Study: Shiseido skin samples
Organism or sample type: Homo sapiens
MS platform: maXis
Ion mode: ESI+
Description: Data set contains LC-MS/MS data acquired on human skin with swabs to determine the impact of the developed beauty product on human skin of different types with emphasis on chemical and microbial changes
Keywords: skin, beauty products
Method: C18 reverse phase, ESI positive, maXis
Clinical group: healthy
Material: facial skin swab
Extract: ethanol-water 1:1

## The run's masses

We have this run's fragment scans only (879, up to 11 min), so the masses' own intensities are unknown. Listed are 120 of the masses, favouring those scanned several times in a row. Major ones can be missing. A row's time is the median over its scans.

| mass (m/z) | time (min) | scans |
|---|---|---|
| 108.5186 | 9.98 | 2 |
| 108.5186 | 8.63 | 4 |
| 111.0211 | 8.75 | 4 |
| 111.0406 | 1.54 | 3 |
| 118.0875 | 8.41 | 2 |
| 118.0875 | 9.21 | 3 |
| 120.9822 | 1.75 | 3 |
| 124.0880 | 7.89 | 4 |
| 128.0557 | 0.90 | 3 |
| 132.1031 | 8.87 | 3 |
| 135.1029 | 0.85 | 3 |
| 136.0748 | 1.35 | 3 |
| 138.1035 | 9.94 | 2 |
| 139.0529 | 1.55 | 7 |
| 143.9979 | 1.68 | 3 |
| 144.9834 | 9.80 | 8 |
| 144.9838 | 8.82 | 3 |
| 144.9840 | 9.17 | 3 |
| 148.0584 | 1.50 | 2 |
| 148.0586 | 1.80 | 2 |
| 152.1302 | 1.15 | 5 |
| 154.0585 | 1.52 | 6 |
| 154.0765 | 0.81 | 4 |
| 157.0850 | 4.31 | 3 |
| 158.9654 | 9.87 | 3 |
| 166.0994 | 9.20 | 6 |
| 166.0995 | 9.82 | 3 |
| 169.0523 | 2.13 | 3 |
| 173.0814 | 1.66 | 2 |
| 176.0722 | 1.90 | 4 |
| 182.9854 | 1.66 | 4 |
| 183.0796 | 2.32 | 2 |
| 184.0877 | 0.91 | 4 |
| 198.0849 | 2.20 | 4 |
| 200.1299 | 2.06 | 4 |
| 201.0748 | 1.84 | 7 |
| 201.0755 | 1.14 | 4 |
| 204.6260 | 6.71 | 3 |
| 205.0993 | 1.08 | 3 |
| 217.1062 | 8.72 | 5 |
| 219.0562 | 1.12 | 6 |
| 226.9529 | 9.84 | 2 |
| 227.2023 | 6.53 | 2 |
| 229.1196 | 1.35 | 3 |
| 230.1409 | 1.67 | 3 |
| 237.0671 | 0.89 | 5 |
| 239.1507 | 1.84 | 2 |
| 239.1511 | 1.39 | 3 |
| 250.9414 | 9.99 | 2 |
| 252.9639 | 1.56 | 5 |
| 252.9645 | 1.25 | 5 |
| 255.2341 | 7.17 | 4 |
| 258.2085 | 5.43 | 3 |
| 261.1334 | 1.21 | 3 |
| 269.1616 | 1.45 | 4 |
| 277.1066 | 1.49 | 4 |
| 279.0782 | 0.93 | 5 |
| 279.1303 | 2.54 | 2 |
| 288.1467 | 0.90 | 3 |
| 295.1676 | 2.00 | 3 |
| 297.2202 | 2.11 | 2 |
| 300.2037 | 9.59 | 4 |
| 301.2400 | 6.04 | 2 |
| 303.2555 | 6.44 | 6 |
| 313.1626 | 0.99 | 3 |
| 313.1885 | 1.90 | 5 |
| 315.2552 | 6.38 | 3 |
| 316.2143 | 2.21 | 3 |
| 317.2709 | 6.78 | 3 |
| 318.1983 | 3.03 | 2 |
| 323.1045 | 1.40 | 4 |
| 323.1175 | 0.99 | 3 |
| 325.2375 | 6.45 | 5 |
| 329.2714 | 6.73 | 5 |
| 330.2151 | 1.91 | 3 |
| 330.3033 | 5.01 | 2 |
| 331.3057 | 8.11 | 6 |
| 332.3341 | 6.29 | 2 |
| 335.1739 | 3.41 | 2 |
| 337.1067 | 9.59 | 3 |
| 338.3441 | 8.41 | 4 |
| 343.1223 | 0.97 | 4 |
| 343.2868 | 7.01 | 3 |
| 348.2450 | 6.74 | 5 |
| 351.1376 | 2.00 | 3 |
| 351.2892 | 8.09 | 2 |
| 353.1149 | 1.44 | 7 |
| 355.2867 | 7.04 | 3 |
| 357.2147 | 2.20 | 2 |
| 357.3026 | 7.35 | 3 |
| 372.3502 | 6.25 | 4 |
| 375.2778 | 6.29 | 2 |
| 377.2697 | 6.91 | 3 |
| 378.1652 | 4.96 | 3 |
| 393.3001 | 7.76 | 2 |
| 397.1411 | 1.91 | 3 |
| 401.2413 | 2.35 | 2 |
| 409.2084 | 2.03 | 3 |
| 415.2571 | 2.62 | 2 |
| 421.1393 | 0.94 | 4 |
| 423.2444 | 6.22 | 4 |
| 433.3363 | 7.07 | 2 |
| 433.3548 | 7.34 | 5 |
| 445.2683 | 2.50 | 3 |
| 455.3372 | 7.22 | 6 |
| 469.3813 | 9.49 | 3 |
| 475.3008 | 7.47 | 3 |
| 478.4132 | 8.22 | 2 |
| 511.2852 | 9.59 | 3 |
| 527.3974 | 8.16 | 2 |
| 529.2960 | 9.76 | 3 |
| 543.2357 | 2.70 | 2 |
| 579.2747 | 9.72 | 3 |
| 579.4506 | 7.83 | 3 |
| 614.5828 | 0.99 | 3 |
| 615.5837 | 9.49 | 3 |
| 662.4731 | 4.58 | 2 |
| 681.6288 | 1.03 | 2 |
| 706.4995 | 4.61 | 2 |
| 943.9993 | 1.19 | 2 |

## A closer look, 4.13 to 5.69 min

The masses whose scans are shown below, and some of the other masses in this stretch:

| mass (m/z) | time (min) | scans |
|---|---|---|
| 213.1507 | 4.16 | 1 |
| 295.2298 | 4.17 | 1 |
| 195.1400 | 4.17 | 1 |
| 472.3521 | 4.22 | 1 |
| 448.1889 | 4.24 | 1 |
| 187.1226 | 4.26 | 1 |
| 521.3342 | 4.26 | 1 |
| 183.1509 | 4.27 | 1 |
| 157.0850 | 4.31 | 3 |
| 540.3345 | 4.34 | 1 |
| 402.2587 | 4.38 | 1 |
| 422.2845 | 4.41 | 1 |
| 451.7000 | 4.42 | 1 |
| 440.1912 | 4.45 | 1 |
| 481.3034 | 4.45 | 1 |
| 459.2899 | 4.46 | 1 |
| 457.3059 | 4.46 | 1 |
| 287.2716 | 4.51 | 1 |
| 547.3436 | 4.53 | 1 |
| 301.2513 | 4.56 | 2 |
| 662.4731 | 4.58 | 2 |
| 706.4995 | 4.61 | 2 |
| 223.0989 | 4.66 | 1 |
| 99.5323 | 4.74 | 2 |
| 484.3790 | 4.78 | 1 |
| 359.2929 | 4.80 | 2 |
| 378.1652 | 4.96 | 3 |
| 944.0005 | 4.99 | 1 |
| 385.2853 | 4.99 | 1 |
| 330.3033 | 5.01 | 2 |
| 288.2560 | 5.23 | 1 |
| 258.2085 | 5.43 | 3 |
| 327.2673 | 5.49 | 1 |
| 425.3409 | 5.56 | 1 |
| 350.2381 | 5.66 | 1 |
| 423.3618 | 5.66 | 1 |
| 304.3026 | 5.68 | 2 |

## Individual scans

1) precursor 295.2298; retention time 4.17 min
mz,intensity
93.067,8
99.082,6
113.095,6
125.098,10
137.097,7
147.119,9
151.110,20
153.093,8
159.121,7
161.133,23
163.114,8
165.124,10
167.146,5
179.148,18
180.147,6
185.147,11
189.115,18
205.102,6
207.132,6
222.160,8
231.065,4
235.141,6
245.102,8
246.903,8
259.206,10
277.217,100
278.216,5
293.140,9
Composition C18H31O3+; not identified further. Likely class: Fatty Acyls.
Peak assignments:
99.082 = C6H11O+ loss of C12H20O2
113.095 = C7H13O+ loss of C11H18O2
137.097 = C9H13O+ loss of C9H18O2
151.110 = C10H15O+ loss of C8H16O2
153.093 = C9H13O2+ loss of C9H18O
161.133 = C12H17+ loss of C6H14O3
259.206 = C18H27O+ loss of 2 H2O
277.217 = C18H29O2+ loss of H2O

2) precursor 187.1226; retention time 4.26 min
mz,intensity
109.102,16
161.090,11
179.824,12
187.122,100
Composition C10H16N2Na+; not identified further. This ion alone may not settle the call.

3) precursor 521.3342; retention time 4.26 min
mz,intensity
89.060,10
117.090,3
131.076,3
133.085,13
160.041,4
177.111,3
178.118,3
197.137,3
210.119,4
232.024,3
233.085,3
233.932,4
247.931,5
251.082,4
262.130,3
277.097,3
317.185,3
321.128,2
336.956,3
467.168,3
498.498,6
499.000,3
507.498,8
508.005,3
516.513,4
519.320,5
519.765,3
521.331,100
By mass alone: 89.060 C4H9O2+. Possible markers: 89.060 (polyethylene glycol unit).

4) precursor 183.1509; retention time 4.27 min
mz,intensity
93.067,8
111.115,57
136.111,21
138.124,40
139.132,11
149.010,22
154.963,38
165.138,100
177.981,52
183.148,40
Ion C10H19N2O+, likely [M+H]+ of C10H18N2O; structure open. A better scan would help confirm this.
Peak assignments:
111.115 = C8H15+ loss of C2H4N2O
136.111 = C9H14N+ loss of CH5NO
165.138 = C10H17N2+ loss of H2O
183.148 = C10H19N2O+ (precursor)

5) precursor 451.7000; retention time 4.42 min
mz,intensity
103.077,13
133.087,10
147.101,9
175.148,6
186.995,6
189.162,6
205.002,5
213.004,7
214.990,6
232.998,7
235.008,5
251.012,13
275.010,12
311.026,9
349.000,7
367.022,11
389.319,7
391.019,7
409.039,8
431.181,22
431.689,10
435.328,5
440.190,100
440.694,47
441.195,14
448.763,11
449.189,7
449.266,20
By mass alone: 103.077 C5H11O2+.

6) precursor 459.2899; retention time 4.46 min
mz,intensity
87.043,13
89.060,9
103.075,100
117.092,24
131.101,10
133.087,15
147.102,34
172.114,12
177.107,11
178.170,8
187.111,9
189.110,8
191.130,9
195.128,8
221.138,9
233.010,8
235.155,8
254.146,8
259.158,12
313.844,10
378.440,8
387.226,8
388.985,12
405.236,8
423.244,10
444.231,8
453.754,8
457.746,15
By mass alone: 89.060 C4H9O2+, 87.043 C4H7O2+. Tentative formulas, best first: C23H43N2O5S+, score 0.11.

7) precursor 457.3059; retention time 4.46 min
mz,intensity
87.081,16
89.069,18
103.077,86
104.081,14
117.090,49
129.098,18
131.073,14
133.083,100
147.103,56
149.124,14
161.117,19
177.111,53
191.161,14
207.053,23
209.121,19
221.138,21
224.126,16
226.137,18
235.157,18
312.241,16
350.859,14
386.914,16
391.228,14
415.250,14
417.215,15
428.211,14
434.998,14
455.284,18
Ion formula probably C21H45O10+. A better scan would help confirm this. Some main peaks are unassigned, so the spectrum may be mixed.

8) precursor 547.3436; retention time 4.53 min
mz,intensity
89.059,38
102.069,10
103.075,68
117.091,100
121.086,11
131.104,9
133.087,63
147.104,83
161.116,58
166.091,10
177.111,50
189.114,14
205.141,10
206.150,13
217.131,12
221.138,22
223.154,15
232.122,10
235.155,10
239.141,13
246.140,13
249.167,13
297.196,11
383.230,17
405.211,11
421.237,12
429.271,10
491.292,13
By mass alone: 89.059 C4H9O2+. Possible markers: 89.059 (polyethylene glycol unit). Tentative formulas, best first: C27H51N2O7S+, score 0.09.

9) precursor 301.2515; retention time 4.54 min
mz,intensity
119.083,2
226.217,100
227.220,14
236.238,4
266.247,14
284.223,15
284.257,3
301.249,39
Ion C16H33N2O3+, likely [M+H]+ of C16H32N2O3; structure open. Likely class: Carboxylic acids and derivatives. A better scan would help confirm this.
Peak assignments:
226.217 = C14H28NO+ loss of C2H5NO2
284.223 = C16H30NO3+ loss of NH3
301.249 = C16H33N2O3+ (precursor)
Ranked candidates for C16H32N2O3 [M+H]+:
2-[2-(dodecanoylamino)ethylamino]acetic acid, CCCCCCCCCCCC(=O)NCCNCC(=O)O (33%)
something else (67%)

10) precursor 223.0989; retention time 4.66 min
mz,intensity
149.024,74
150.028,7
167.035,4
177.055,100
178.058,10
[M+H]+ of C12H14O4, probably Diethyl phthalate, CCOC(=O)c1ccccc1C(=O)OCC. A better scan would help confirm this.
Peak assignments:
149.024 = C8H5O3+ loss of C4H10O
167.035 = C8H7O4+ loss of C4H8
177.055 = C10H9O3+ loss of C2H6O
Ranked candidates for C12H14O4 [M+H]+:
Diethyl phthalate, CCOC(=O)c1ccccc1C(=O)OCC (72%)
something else (28%)

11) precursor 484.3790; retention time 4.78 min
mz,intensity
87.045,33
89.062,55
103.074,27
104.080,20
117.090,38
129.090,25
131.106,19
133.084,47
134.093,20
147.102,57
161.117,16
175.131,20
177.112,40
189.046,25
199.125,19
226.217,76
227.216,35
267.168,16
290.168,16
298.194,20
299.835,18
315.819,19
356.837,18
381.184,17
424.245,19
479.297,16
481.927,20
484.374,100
By mass alone: 104.080 C3H10N3O+, 89.062 C4H9O2+, 87.045 C4H7O2+. Possible markers: 89.062 (polyethylene glycol unit).

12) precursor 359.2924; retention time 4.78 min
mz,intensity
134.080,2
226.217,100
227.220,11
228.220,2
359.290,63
Ion formula probably C19H39N2O4+.
Peak assignments:
226.217 = C14H28NO+ loss of C5H11NO3
359.290 = C19H39N2O4+ (precursor)

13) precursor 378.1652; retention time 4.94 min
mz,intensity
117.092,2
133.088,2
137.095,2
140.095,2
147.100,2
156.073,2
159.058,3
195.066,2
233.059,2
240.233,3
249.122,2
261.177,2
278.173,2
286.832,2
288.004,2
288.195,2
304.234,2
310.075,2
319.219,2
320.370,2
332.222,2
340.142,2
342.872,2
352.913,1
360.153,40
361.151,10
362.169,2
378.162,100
[M+H]+ of C21H25ClFNO2, probably Reduced haloperidol, OC(CCCN1CCC(O)(c2ccc(Cl)cc2)CC1)c1ccc(F)cc1.
Peak assignments:
117.092 = C6H13O2+
137.095 = C9H13O+
159.058 = C8H12ClO+
288.195 = C18H26NO2+ loss of C3ClF
360.153 = C21H24ClFNO+ loss of H2O
378.162 = C21H26ClFNO2+ (precursor)
Ranked candidates for C21H25ClFNO2 [M+H]+:
Reduced haloperidol, OC(CCCN1CCC(O)(c2ccc(Cl)cc2)CC1)c1ccc(F)cc1 (73%)
something else (27%)

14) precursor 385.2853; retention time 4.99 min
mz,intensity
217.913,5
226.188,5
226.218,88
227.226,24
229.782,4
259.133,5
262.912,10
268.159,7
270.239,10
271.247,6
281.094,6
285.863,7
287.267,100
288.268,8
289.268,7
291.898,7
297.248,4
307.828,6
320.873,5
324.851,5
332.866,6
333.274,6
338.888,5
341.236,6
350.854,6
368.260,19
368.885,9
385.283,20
Neutral losses: NH3 to 368.260. Tentative formulas, best first: C24H37N2O2+, score 0.84. If right, neutral C24H36N2O2, [M+H]+. If C24H37N2O2+: peaks explained: 368.260 C24H34NO2+, 226.218 C14H28NO+.

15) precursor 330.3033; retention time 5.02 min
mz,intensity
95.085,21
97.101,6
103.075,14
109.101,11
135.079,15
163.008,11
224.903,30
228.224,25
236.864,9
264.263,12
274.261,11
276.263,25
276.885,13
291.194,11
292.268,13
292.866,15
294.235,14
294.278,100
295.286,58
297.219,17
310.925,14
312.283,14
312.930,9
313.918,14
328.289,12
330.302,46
Ion formula probably C19H40NO3+. A better scan would help confirm this.

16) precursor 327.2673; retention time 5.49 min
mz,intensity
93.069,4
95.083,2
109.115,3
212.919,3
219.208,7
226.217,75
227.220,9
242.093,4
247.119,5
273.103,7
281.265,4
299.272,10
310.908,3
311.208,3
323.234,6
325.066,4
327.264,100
Ion C18H35N2O3+, likely [M+H]+ of C18H34N2O3; structure open. A better scan would help confirm this.
Peak assignments:
93.069 = C7H9+
219.208 = C11H27N2O2+ loss of C7H8O
226.217 = C14H28NO+ loss of C4H7NO2
299.272 = C17H35N2O2+ loss of CO
327.264 = C18H35N2O3+ (precursor)

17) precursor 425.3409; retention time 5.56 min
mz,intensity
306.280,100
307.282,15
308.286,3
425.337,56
Likely CCCCCC=CCC=CCCCCCCCC(=O)NCCN(CCO)CC(=O)O or a close isomer (C24H44N2O4, [M+H]+).
Peak assignments:
306.280 = C20H36NO+ loss of C4H9NO3
425.337 = C24H45N2O4+ (precursor)

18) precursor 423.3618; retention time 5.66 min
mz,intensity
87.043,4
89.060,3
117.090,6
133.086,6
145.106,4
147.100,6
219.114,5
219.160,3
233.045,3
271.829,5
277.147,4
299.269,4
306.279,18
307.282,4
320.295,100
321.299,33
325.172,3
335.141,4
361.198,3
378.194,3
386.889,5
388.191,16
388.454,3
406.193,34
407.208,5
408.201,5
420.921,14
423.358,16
Ion formula probably C25H47N2O3+. A better scan would help confirm this.
Peak assignments:
87.043 = C4H7O2+
117.090 = C6H13O2+
306.279 = C20H36NO+ loss of C5H11NO2
320.295 = C21H38NO+ loss of C4H9NO2
423.358 = C25H47N2O3+ (precursor)
Ranked candidates:
CCCCCCC(O)CC=CCCCCCCCC(=O)NCCC[N+](C)(C)CC(=O)[O-] as [M+H-H2O]+ (27%)
CCCCCC=CCC=CCCCCCCCC(=O)NCCC[N+](C)(C)CC(=O)[O-] as [M+H]+ (4%)
something else (69%)

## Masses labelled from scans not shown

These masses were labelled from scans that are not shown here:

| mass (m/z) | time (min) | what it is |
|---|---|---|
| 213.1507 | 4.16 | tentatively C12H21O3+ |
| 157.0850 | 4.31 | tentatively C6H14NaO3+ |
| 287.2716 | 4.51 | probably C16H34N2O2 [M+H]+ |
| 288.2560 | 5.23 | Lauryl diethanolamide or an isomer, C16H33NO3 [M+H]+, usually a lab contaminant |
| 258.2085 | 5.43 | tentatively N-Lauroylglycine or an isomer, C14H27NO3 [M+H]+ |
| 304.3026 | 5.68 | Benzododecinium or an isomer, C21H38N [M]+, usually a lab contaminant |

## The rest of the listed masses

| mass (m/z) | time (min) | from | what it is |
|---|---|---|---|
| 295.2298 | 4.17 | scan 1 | C18H31O3+ |
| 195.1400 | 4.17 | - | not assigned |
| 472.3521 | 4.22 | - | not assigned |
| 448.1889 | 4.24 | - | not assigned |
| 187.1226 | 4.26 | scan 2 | probably C10H16N2Na+ |
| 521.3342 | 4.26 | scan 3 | not assigned |
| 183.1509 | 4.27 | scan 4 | probably C10H18N2O [M+H]+ |
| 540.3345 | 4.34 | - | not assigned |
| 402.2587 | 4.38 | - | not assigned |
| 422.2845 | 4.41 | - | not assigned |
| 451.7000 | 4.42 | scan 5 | not assigned |
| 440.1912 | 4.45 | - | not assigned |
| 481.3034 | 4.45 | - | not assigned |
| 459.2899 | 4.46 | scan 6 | not assigned |
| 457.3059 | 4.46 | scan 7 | tentatively C21H45O10+ (the spectrum may be mixed) |
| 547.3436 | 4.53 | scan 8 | not assigned |
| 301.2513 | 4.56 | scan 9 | probably C16H32N2O3 [M+H]+ |
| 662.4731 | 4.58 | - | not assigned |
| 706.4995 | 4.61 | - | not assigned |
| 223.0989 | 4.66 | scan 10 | likely Diethyl phthalate, C12H14O4 [M+H]+, usually a lab contaminant |
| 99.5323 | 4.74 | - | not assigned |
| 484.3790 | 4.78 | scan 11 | not assigned |
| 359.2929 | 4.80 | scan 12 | tentatively C19H39N2O4+ |
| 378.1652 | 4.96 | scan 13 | likely Reduced haloperidol, C21H25ClFNO2 [M+H]+ |
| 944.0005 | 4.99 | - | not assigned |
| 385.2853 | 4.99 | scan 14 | not assigned |
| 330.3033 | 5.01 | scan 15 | tentatively C19H40NO3+ |
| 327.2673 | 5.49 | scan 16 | probably C18H34N2O3 [M+H]+ |
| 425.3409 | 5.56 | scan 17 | likely CCCCCC=CCC=CCCCCCCCC(=O)NCCN(CCO)CC(=O)O or an isomer, C24H44N2O4 [M+H]+ |
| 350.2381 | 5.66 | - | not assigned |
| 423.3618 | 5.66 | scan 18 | tentatively C25H47N2O3+ |